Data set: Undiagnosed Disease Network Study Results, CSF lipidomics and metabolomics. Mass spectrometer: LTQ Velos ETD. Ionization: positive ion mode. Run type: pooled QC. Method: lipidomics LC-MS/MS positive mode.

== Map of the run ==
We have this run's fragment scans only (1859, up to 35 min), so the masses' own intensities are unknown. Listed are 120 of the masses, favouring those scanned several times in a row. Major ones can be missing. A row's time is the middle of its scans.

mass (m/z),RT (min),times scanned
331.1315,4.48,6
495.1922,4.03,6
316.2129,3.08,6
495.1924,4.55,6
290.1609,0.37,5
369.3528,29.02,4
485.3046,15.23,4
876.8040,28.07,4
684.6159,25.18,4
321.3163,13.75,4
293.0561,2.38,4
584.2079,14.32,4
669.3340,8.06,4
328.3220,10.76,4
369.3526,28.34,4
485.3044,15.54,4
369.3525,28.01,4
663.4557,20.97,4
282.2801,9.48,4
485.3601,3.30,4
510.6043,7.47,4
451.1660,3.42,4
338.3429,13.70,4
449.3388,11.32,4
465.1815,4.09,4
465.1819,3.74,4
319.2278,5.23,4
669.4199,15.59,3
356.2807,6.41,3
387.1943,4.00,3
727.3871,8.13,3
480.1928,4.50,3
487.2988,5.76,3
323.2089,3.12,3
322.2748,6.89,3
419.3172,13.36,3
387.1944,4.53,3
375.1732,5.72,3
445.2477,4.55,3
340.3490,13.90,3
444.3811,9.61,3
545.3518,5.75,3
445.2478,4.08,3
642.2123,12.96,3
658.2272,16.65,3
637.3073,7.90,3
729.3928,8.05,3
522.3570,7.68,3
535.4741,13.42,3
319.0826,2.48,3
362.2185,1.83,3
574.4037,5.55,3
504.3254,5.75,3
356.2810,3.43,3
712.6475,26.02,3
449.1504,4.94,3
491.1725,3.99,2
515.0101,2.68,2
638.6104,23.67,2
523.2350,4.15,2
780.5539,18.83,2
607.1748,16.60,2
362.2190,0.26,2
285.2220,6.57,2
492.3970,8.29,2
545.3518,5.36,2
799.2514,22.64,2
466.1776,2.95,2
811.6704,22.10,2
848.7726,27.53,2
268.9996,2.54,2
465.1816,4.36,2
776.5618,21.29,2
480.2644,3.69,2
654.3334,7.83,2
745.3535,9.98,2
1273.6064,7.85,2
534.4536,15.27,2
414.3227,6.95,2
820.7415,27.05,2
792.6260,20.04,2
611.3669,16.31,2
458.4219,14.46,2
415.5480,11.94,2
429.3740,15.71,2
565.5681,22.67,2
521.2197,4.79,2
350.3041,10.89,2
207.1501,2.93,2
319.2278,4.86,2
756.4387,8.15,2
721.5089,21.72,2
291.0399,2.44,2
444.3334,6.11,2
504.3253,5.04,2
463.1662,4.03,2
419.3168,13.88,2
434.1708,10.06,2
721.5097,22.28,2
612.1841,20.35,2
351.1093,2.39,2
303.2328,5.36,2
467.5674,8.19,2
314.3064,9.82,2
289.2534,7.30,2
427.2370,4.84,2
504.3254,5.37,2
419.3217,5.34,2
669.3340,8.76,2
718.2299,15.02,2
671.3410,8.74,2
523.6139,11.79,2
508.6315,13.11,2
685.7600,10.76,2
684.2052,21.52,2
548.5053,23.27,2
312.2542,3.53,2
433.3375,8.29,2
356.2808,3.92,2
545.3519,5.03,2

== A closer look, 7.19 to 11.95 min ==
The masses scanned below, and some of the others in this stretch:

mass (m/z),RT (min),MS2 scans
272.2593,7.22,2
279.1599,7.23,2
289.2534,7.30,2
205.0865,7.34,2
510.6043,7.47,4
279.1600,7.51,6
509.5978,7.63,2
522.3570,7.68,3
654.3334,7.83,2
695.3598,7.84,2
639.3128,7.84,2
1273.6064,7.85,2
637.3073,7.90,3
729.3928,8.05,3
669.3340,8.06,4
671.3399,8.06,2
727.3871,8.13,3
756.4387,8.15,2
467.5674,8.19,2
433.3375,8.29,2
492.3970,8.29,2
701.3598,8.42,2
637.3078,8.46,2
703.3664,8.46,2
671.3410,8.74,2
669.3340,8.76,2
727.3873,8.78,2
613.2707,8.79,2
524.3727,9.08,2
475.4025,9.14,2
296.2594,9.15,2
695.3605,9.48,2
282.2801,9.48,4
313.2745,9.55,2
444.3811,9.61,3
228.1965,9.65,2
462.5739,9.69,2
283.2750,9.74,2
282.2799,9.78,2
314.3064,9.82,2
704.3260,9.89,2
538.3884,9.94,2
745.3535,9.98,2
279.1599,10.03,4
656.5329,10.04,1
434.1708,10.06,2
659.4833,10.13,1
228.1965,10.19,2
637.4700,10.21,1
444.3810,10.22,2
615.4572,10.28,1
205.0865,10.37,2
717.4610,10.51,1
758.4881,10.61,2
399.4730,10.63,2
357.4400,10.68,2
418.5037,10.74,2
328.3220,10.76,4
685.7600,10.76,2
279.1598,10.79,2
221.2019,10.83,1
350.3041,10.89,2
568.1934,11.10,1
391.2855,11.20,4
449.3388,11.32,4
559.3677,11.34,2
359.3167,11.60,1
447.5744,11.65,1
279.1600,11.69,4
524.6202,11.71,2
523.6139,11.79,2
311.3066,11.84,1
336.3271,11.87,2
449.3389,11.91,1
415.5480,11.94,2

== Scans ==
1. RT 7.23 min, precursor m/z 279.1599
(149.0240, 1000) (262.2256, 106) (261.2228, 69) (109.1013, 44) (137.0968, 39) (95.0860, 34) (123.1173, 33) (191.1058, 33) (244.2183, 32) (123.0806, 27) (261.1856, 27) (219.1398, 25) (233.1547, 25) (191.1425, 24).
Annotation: Likely formula C16H22O4 ([M+H]+, ion C16H23O4+). Estimated probability 0.95. Likely class: Benzene and substituted derivatives.
Assigned peaks:
  109.1013 = C8H13+
  149.0240 = C8H5O3+

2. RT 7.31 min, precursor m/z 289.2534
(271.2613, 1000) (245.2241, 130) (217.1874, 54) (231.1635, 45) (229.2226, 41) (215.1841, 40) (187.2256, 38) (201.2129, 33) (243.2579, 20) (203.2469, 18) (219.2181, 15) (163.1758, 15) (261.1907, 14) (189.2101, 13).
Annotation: The ion is C20H33O+. A better scan would help confirm this. Some main peaks are unassigned, so the spectrum may be mixed.

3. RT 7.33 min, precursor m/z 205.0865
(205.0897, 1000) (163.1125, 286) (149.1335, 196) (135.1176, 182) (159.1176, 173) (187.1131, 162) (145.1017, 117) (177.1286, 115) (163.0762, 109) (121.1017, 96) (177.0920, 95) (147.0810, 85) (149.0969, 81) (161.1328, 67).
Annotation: Best ion formula, uncertain: C12H13O3+. A better scan would help confirm this.

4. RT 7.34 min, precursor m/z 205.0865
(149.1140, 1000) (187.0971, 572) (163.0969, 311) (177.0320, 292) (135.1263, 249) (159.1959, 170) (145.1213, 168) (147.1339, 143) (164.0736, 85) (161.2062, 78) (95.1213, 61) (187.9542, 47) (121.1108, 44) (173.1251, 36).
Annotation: Best ion formula, uncertain: C12H13O3+. A better scan would help confirm this. Some main peaks are unassigned, so the spectrum may be mixed.

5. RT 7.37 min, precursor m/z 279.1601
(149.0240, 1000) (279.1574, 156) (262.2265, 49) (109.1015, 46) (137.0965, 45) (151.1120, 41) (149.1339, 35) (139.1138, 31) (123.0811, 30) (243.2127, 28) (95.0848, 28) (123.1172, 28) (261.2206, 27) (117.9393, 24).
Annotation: [M+H]+ of C16H22O4; a weak lead is Dibutyl phthalate, CCCCOC(=O)c1ccccc1C(=O)OCCCC or something close to it. Estimated probability 0.50. Likely class: Benzene and substituted derivatives.
Assigned peaks:
  109.1015 = C8H13+
  137.0965 = C9H13O+
  149.0240 = C8H5O3+
  151.1120 = C10H15O+
  279.1574 = precursor

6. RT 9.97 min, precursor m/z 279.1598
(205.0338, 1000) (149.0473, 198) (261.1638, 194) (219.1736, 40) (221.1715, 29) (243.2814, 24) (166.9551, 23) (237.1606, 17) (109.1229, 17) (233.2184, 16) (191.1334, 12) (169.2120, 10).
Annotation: The ion is C16H23O4+. A better scan would help confirm this. Some main peaks are unassigned, so the spectrum may be mixed.

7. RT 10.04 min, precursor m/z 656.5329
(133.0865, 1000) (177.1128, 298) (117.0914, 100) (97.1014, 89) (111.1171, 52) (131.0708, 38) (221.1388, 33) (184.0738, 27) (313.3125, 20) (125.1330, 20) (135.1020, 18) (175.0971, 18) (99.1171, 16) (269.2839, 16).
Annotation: [M+NH4]+ of C34H70O10; a weak lead is CCCCCCCCCCCCCCCCOCCOCCOCCOCCOCCOCCOCCOCCOCCO or something close to it. Estimated probability 0.63. Likely class: Organooxygen compounds.
Assigned peaks:
  97.1014 = C7H13+
  111.1171 = C8H15+
  117.0914 = C6H13O2+

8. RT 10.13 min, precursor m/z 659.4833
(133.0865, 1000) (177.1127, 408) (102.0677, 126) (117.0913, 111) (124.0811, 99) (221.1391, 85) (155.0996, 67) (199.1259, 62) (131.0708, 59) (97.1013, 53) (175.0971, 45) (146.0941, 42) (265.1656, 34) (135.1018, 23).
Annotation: Fragments with one fitting formula: 133.0865 C6H13O3+, 131.0708 C6H11O3+, 117.0913 C6H13O2+, 97.1013 C7H13+. Possible markers: 133.0865 (polyethylene glycol unit).

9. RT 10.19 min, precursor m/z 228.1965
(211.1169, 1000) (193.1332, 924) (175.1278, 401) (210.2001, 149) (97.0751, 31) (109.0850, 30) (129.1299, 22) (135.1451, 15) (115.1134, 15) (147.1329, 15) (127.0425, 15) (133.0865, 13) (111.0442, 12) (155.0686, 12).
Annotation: The ion is C13H26NO2+. A better scan would help confirm this. Some main peaks are unassigned, so the spectrum may be mixed.

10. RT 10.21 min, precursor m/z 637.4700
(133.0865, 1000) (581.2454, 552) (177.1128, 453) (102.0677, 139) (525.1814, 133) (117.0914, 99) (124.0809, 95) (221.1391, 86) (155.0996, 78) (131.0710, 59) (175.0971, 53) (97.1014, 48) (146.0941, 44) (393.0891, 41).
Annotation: Fragments with one fitting formula: 133.0865 C6H13O3+, 131.0710 C6H11O3+, 117.0914 C6H13O2+. Possible markers: 133.0865 (polyethylene glycol unit).

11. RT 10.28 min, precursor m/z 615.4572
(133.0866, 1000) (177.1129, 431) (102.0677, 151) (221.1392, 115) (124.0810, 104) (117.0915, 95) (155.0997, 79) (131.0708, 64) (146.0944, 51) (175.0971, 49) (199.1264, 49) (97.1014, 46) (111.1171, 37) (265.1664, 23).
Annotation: Fragments with one fitting formula: 133.0866 C6H13O3+, 131.0708 C6H11O3+, 117.0915 C6H13O2+. Possible markers: 133.0866 (polyethylene glycol unit).

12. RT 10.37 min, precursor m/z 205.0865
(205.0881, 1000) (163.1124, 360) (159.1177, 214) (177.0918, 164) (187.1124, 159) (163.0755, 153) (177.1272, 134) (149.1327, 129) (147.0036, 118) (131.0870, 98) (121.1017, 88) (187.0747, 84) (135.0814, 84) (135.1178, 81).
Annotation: Best ion formula, uncertain: C12H13O3+. A better scan would help confirm this.

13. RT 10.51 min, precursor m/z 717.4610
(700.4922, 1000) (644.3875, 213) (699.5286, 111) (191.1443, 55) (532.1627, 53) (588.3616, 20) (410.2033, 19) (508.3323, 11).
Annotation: Best ion formula, uncertain: C42H61N4O6+. A better scan would help confirm this. Some main peaks are unassigned, so the spectrum may be mixed.

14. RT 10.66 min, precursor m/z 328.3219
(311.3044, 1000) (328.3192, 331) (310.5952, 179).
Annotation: The ion is C20H42NO2+. A better scan would help confirm this. Some main peaks are unassigned, so the spectrum may be mixed.

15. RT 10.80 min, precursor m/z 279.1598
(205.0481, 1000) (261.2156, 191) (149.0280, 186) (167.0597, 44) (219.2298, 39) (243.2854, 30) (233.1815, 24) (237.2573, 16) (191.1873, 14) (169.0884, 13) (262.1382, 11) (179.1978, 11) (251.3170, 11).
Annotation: The ion is C16H23O4+. A better scan would help confirm this. Some main peaks are unassigned, so the spectrum may be mixed.

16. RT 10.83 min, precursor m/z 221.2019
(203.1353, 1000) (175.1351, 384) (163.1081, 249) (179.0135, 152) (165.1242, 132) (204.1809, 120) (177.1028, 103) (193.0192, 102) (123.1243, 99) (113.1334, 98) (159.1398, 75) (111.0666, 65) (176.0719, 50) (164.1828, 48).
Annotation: Fragments with one fitting formula: 113.1334 C8H17+.

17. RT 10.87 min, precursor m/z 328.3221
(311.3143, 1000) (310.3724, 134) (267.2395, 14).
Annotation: The ion is C20H42NO2+. Some main peaks are unassigned, so the spectrum may be mixed.

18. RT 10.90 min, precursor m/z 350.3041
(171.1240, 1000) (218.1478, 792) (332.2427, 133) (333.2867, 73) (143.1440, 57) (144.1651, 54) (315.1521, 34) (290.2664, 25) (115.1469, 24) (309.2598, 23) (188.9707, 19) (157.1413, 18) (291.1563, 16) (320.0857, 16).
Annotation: The ion is C20H41NNaO2+. This ion alone may not settle the call.

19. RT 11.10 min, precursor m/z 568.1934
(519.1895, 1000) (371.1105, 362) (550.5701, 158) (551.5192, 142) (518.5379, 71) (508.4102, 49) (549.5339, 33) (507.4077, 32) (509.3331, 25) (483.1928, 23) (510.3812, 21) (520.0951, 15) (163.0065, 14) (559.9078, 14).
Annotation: Reads as siloxane background ion. A better scan would help confirm this. Estimated probability 0.93.

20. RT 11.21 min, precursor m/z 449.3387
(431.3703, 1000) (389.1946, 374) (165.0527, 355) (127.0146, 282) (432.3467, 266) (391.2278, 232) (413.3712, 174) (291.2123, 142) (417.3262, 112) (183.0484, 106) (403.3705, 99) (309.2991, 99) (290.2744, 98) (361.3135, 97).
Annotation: Best ion formula, uncertain: C26H45N2O4+. A better scan would help confirm this.

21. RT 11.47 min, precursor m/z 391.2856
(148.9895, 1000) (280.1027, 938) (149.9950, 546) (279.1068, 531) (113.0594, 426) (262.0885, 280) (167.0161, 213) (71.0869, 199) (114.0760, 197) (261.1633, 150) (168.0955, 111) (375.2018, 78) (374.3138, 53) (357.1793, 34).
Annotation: Best ion formula, uncertain: C24H39O4+. Some main peaks are unassigned, so the spectrum may be mixed.

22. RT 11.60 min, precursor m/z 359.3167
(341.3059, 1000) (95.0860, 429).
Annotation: Tentatively the lipid MG 18:0 (C21H42O4, [M+H]+). A better scan would help confirm this. Estimated probability 0.69.
Assigned peaks:
  95.0860 = C7H11+
  341.3059 = C21H41O3+ (H2O lost)

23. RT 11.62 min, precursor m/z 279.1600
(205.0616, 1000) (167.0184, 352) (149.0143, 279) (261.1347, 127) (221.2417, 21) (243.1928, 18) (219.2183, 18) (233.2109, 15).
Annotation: The ion is C16H23O4+. A better scan would help confirm this. Some main peaks are unassigned, so the spectrum may be mixed.

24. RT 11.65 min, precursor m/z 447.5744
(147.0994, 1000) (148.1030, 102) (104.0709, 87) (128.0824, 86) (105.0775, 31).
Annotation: Fragments with one fitting formula: 128.0824 C5H10N3O+, 104.0709 C4H10NO2+.

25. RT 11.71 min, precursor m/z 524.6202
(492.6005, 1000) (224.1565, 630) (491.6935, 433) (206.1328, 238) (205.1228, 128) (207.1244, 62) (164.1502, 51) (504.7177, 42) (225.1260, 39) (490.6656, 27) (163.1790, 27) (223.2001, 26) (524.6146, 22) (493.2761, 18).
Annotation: Reads as inorganic or metal-containing ion. Estimated probability 0.80.

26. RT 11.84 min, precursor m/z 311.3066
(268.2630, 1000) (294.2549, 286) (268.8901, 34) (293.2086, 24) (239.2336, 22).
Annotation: Likely formula C19H38N2O ([M+H]+, ion C19H39N2O+).

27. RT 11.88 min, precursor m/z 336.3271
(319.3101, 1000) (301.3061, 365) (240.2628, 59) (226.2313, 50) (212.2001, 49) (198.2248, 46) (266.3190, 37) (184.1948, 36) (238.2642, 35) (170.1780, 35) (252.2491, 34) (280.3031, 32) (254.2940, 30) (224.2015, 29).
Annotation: Best ion formula, uncertain: C22H42NO+. A better scan would help confirm this. Some main peaks are unassigned, so the spectrum may be mixed.

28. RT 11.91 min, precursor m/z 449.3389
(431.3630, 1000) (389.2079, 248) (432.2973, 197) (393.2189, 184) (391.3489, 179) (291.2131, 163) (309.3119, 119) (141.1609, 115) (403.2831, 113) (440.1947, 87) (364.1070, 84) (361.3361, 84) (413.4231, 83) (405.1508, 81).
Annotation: Best ion formula, uncertain: C26H45N2O4+. A better scan would help confirm this.

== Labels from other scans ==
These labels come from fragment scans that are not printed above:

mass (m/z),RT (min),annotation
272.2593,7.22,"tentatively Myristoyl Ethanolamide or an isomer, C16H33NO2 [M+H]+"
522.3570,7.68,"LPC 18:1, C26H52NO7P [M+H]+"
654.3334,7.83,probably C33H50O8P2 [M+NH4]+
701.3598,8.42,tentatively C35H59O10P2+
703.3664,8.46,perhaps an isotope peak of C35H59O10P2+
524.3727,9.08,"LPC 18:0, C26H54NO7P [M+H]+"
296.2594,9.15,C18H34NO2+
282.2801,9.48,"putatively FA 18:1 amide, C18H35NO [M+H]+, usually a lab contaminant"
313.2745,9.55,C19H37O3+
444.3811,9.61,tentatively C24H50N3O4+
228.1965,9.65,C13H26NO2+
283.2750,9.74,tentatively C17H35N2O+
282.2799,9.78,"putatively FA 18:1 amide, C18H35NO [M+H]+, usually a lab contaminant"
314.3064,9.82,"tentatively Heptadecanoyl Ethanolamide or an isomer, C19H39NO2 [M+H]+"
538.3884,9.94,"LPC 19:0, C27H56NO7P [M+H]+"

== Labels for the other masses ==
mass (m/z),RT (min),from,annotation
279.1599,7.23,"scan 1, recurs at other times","probably C16H22O4 [M+H]+ (perhaps background, or a peak's tail)"
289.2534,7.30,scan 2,probably C20H33O+ (the spectrum may be mixed)
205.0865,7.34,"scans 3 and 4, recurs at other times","tentatively C12H13O3+ (perhaps background, or a peak's tail)"
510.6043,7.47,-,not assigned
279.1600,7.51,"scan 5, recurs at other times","tentatively Dibutyl phthalate or an isomer, C16H22O4 [M+H]+, usually a lab contaminant (perhaps background, or a peak's tail)"
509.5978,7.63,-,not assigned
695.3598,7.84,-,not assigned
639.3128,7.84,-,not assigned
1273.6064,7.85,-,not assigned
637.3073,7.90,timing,probably [M+H]+ of the molecule that gives 654.3334 (C33H50O8P2)
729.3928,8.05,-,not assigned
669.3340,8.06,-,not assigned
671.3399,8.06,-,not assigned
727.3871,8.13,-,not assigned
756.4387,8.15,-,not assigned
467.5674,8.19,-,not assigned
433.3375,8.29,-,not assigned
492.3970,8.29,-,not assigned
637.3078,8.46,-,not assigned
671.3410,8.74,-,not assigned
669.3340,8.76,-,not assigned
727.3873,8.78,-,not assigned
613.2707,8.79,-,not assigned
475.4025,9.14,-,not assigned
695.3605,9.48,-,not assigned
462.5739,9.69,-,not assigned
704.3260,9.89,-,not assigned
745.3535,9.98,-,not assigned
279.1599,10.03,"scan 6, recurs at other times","probably C16H23O4+ (the spectrum may be mixed) (perhaps background, or a peak's tail)"
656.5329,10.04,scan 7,"tentatively CCCCCCCCCCCCCCCCOCCOCCOCCOCCOCCOCCOCCOCCOCCO or an isomer, C34H70O10 [M+NH4]+, usually a lab contaminant"
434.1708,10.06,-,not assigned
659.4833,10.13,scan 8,not assigned
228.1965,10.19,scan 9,probably C13H26NO2+ (the spectrum may be mixed)
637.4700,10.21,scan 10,not assigned
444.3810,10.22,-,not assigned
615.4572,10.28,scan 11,not assigned
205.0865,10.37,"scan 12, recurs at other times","tentatively C12H13O3+ (perhaps background, or a peak's tail)"
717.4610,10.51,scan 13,tentatively C42H61N4O6+ (the spectrum may be mixed)
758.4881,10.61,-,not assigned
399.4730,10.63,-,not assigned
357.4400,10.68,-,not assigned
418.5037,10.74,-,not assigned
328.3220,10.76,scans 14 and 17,probably C20H42NO2+ (the spectrum may be mixed)
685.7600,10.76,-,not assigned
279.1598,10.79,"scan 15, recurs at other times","probably C16H23O4+ (the spectrum may be mixed) (perhaps background, or a peak's tail)"
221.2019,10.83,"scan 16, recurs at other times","not assigned (perhaps background, or a peak's tail)"
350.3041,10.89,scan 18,probably C20H41NNaO2+
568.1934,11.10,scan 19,probably a siloxane background ion
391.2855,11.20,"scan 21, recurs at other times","tentatively C24H39O4+ (the spectrum may be mixed) (perhaps background, or a peak's tail)"
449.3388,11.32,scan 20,tentatively C26H45N2O4+
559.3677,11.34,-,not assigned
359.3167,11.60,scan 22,"tentatively MG 18:0, C21H42O4 [M+H]+"
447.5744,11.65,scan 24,not assigned
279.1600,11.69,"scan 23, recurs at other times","probably C16H23O4+ (the spectrum may be mixed) (perhaps background, or a peak's tail)"
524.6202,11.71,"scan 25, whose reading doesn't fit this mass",not assigned
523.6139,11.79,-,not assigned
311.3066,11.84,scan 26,probably C19H38N2O [M+H]+
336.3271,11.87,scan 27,tentatively C22H42NO+ (the spectrum may be mixed)
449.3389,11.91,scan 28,tentatively C26H45N2O4+
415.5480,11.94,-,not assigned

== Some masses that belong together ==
- At 7.83 min, 2 masses probably come from one molecule, C33H50O8P2: 654.3334 [M+NH4]+ and 637.3073 [M+H]+.